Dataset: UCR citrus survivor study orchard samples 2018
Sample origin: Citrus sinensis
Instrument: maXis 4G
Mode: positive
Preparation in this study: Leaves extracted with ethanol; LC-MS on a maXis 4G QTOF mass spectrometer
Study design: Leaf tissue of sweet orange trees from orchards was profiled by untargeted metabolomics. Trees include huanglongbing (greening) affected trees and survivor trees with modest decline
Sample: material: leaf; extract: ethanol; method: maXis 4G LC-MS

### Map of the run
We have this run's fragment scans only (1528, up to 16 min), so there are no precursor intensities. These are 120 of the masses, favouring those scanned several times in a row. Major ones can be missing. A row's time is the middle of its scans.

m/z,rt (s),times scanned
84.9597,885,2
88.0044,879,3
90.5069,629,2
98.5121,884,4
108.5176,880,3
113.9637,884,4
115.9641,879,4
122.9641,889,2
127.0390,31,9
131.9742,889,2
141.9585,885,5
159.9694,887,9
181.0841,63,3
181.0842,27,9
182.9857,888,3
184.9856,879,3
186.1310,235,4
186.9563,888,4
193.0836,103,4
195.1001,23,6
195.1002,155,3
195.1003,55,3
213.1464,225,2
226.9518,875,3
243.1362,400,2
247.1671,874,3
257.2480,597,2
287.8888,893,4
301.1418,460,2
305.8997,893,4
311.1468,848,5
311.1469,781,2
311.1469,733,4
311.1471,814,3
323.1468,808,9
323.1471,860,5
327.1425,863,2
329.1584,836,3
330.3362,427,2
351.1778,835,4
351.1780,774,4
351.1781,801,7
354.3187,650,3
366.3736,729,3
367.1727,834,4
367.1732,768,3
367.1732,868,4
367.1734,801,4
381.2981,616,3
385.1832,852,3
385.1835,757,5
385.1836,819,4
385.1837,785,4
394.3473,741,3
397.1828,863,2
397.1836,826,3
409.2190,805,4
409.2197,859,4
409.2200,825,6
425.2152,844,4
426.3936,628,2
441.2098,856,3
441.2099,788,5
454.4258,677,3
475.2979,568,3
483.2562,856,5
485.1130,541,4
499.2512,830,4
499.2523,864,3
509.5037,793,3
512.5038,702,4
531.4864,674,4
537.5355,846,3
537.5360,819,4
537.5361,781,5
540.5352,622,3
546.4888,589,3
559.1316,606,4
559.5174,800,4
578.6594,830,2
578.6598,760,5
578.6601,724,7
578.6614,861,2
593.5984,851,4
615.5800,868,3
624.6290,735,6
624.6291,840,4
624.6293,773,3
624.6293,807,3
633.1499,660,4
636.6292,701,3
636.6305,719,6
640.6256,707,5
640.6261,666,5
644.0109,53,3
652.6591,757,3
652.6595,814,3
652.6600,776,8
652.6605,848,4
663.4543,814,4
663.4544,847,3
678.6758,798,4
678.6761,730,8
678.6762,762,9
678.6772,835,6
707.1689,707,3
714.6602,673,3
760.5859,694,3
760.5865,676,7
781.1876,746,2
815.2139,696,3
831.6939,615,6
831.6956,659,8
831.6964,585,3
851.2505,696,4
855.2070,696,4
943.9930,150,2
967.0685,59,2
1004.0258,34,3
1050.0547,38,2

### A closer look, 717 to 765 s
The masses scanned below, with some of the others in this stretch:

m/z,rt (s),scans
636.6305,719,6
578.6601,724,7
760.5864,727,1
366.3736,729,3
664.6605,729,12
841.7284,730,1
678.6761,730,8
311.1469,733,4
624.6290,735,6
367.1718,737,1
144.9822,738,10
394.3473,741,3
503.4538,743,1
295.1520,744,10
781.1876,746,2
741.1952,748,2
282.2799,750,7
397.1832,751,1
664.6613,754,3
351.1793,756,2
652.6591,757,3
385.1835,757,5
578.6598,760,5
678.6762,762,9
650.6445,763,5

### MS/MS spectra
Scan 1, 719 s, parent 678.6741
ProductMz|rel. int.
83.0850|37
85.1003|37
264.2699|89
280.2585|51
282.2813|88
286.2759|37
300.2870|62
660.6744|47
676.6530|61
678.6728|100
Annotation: [M+H]+ of Cer 18:1;O2/26:0, C44H87NO3 (rule-based lipid annotation).
Peaks:
  83.0850 C6H11+
  85.1003 C6H13+
  678.6728 C44H88NO3+ precursor

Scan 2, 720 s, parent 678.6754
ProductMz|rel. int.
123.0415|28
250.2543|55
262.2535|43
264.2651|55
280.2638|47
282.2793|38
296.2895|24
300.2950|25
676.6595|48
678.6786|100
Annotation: Tentative composition C44H88NO3+.

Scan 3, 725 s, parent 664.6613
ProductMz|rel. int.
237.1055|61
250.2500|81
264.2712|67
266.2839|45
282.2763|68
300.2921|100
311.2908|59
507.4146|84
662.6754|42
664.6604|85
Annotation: Tentative composition C43H86NO3+. This scan alone may not settle the call. Much of the strong signal is not assigned to this ion.

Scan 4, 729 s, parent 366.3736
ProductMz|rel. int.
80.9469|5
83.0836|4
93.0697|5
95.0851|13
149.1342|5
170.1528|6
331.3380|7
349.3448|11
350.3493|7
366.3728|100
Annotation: Tentatively the lipid FA 24:1 amide (C24H47NO, [M+H]+).

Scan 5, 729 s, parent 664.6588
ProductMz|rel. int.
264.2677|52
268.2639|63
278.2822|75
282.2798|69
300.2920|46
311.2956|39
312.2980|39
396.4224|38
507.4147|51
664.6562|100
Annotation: Cer 43:1;O2, C43H85NO3, [M+H]+; ceramide by its class-specific fragments.
Peaks:
  264.2677 C18H34N+
  268.2639 C17H34NO+
  282.2798 C18H36NO+
  311.2956 C20H39O2+
  664.6562 C43H86NO3+ precursor

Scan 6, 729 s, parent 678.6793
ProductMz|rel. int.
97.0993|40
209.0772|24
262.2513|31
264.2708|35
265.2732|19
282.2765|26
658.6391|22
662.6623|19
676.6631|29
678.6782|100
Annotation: Tentative composition C44H88NO3+. This scan alone may not settle the call. Much of the strong signal is not assigned to this ion.

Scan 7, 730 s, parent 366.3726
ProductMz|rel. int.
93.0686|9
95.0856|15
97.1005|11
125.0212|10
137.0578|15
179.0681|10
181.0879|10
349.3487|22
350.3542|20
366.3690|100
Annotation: By mass alone: 97.1005 C7H13+, 95.0856 C7H11+. No formula scored well. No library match.

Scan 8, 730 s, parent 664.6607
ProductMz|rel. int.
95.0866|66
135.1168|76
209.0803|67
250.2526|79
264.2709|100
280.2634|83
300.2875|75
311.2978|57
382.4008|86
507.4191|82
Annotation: Tentative composition C43H86NO3+. Much of the strong signal is not assigned to this ion.

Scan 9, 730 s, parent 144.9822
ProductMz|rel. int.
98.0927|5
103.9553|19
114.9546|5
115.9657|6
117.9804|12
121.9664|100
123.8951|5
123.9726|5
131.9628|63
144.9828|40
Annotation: Likely inorganic or metal-containing ion.

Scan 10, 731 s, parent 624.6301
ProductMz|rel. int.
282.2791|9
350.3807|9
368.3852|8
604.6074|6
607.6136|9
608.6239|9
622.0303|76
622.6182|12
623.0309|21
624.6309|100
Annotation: Tentative composition C40H82NO3+. This scan alone may not settle the call.

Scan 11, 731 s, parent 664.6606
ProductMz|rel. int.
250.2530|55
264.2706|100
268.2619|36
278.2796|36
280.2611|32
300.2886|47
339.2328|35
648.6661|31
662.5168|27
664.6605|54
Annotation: Tentative composition C43H86NO3+.

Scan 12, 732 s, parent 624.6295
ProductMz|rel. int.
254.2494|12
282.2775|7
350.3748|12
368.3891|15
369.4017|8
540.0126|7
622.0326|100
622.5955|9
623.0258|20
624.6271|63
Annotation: Tentative composition C40H82NO3+. Much of the strong signal is not assigned to this ion.

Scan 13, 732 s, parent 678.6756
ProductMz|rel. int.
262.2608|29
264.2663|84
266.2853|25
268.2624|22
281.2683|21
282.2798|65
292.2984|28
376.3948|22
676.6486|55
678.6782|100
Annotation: Level 3: Cer 44:1;O2 | C44H87NO3 | [M+H]+.
Peaks:
  266.2853 C18H36N+
  268.2624 C17H34NO+
  282.2798 C18H36NO+
  292.2984 C20H38N+
  376.3948 C26H50N+
  678.6782 C44H88NO3+ precursor

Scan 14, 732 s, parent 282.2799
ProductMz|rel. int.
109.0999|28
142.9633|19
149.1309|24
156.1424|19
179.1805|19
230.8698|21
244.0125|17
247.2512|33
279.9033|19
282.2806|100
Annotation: Tentative composition C18H36NO+. May be an in-source fragment. Much of the strong signal is not assigned to this ion.

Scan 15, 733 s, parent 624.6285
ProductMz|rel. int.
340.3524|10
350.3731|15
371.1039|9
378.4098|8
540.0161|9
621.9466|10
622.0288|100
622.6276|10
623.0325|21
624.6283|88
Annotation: Tentative composition C40H82NO3+. Much of the strong signal is not assigned to this ion.

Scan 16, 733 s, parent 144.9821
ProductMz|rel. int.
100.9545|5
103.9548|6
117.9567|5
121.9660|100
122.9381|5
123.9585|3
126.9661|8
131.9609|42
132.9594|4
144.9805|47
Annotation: Likely inorganic or metal-containing ion.

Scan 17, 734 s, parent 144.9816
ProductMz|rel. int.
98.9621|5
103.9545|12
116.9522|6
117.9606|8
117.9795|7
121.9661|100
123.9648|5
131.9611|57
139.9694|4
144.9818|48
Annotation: Reads as iron adduct ion (FeC3H7NO2+).

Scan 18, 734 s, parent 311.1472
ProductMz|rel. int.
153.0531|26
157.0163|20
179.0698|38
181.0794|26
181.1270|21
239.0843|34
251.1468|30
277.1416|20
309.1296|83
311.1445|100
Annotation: Tentative composition C14H24NaO6+. The call may need more than this one scan.

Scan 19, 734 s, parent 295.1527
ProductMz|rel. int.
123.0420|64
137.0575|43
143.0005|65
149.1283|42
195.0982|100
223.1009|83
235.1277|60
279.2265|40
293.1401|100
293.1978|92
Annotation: By mass alone: 149.1283 C6H17N2O2+. No formula scored well. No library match.

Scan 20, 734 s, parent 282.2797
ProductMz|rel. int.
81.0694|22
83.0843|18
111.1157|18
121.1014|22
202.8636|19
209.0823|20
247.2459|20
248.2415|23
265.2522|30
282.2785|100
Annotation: Tentative composition C18H36NO+.

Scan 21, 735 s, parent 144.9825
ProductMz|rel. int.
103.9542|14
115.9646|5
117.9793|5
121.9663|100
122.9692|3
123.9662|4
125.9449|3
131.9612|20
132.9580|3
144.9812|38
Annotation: Likely inorganic or metal-containing ion.

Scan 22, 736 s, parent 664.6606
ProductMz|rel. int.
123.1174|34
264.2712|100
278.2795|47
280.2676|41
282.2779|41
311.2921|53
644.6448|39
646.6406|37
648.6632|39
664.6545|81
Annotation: By mass alone: 123.1174 C9H15+. No formula scored well. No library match.

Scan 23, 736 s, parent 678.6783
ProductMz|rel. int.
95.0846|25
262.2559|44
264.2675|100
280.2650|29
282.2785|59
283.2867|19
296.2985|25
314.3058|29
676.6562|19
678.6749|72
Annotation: Fragments are those of a ceramide. Mass fits Cer 18:1;O2/26:0, C44H87NO3, as [M+H]+.
Peaks:
  95.0846 C7H11+
  264.2675 C18H34N+
  282.2785 C18H36NO+
  314.3058 C19H40NO2+
  678.6749 C44H88NO3+ precursor

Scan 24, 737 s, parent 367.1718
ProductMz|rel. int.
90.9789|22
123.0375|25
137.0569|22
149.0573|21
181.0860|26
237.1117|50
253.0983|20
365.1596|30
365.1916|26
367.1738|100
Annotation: Tentative composition C17H28NaO7+. The call may need more than this one scan.

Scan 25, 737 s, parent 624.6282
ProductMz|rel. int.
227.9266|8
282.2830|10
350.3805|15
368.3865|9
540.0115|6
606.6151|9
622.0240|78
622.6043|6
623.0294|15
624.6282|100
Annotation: Tentative composition C40H82NO3+.

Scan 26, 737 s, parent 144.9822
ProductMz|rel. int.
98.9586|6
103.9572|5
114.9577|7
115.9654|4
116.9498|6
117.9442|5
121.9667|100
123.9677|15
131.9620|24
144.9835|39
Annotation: Likely inorganic or metal-containing ion.

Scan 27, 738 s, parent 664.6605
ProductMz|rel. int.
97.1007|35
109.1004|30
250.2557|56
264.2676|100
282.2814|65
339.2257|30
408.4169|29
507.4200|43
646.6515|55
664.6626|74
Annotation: Tentatively the lipid Cer 43:1;O2 (C43H85NO3, [M+H]+).

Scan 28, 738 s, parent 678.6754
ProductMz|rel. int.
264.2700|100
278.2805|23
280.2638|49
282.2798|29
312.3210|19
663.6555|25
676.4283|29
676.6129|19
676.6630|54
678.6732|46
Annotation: The fragments point to ceramide: Cer 18:1;O2/26:0, C44H87NO3, [M+H]+.
Peaks:
  280.2638 C18H34NO+
  282.2798 C18H36NO+
  678.6732 C44H88NO3+ precursor

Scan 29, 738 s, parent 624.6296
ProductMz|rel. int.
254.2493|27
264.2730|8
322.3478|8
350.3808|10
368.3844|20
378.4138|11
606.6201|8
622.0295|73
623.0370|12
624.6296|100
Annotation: Tentative composition C40H82NO3+.

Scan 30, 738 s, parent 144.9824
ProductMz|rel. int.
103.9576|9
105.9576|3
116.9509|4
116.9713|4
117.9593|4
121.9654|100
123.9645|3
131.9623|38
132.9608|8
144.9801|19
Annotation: Likely inorganic or metal-containing ion.

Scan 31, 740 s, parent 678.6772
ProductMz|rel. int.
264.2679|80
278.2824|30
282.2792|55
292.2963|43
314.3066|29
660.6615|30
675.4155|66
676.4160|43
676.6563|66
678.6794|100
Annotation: ceramide; Cer 44:1;O2; C44H87NO3; [M+H]+.
Peaks:
  264.2679 C18H34N+
  282.2792 C18H36NO+
  314.3066 C19H40NO2+
  660.6615 C44H86NO2+ (H2O lost)
  678.6794 C44H88NO3+ precursor

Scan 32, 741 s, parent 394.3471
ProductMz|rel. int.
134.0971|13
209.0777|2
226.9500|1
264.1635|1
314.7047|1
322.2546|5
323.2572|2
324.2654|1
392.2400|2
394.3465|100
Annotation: [M+H]+ of C28H43N; best candidate, uncertain: DODPA, CC(C)(C)CC(C)(C)c1ccc(Nc2ccc(C(C)(C)CC(C)(C)C)cc2)cc1. Likely class: Benzene and substituted derivatives.
Structure candidates for C28H43N [M+H]+, most likely first:
  0.54 DODPA, CC(C)(C)CC(C)(C)c1ccc(Nc2ccc(C(C)(C)CC(C)(C)C)cc2)cc1
  0.05 CCC(C)CC(C)(C)c1ccc(Nc2ccc(C(C)(C)CC(C)(C)C)cc2)cc1
  0.41 not listed
Peaks:
  134.0971 C9H12N+
  394.3465 C28H44N+ precursor

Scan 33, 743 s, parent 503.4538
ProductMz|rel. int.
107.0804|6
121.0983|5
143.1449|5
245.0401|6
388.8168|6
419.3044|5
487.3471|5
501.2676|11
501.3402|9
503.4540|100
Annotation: Tentative composition C30H60N2NaO2+. Another ion of the same compound would help confirm this.

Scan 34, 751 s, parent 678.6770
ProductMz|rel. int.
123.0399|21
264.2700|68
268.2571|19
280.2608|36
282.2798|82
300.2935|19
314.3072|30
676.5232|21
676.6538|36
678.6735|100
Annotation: The fragments point to ceramide: Cer 18:1;O2/26:0, C44H87NO3, [M+H]+.
Peaks:
  282.2798 C18H36NO+
  678.6735 C44H88NO3+ precursor

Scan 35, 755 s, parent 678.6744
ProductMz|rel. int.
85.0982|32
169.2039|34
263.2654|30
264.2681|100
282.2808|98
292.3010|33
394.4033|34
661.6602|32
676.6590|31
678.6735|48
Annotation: [M+H]+ of Cer 44:1;O2, C44H87NO3 (rule-based lipid annotation).
Peaks:
  264.2681 C18H34N+
  292.3010 C20H38N+
  394.4033 C26H52NO+
  678.6735 C44H88NO3+ precursor

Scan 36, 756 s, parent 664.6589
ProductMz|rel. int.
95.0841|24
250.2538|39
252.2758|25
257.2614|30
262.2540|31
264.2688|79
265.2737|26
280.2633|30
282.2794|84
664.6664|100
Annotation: [M+H]+ of Cer 43:1;O2, C43H85NO3 (rule-based lipid annotation).
Peaks:
  250.2538 C17H32N+
  262.2540 C18H32N+
  264.2688 C18H34N+
  280.2633 C18H34NO+
  282.2794 C18H36NO+
  664.6664 C43H86NO3+ precursor

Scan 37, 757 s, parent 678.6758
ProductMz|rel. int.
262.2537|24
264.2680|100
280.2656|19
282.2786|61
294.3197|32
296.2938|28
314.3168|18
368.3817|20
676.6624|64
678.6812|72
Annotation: Cer 18:1;O2/26:0, C44H87NO3, [M+H]+; ceramide by its class-specific fragments.
Peaks:
  262.2537 C18H32N+
  264.2680 C18H34N+
  282.2786 C18H36NO+
  296.2938 C19H38NO+
  678.6812 C44H88NO3+ precursor

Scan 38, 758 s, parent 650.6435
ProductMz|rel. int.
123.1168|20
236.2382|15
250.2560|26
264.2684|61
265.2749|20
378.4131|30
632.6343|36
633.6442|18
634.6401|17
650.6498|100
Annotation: Losses from the precursor: H2O to 632.6343. By mass alone: 123.1168 C9H15+. No formula scored well. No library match.

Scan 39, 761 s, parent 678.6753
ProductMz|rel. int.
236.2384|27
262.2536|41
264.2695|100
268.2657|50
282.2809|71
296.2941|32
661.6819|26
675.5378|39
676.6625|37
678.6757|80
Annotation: Level 3: Cer 44:1;O2 | C44H87NO3 | [M+H]+.
Peaks:
  236.2384 C16H30N+
  262.2536 C18H32N+
  264.2695 C18H34N+
  296.2941 C19H38NO+
  678.6757 C44H88NO3+ precursor

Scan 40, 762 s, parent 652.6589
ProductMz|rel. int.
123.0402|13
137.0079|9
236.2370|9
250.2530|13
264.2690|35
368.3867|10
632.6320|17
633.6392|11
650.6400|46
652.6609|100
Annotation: Tentative composition C42H86NO3+. This scan alone may not settle the call.

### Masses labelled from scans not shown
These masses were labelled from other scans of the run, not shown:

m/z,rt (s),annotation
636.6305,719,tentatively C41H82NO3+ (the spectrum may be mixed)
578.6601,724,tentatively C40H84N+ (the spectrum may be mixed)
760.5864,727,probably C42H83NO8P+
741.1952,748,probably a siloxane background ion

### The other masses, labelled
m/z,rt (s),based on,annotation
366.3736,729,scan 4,"tentatively FA 24:1 amide, C24H47NO [M+H]+, usually a lab contaminant"
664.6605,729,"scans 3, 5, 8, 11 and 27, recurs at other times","Cer 43:1;O2, C43H85NO3 [M+H]+ (perhaps background, or a peak's tail)"
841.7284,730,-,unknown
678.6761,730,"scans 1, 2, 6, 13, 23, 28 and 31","Cer 18:1;O2/26:0, C44H87NO3 [M+H]+"
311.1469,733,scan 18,tentatively C14H24NaO6+
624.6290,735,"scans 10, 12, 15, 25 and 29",tentatively C40H82NO3+
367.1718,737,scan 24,tentatively C17H28NaO7+
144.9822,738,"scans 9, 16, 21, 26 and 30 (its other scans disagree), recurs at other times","probably an inorganic or metal-containing ion (perhaps background, or a peak's tail)"
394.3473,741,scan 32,"tentatively DODPA, C28H43N [M+H]+, usually a lab contaminant"
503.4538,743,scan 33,tentatively C30H60N2NaO2+
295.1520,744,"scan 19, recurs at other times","unknown (perhaps background, or a peak's tail)"
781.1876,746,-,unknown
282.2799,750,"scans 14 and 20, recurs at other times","tentatively C18H36NO+ (the spectrum may be mixed) (perhaps background, or a peak's tail)"
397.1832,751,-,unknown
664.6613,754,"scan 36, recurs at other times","Cer 43:1;O2, C43H85NO3 [M+H]+ (perhaps background, or a peak's tail)"
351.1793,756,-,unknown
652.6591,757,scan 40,tentatively C42H86NO3+
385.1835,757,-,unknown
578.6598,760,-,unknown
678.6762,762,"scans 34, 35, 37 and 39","Cer 18:1;O2/26:0, C44H87NO3 [M+H]+"
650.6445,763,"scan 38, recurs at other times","unknown (perhaps background, or a peak's tail)"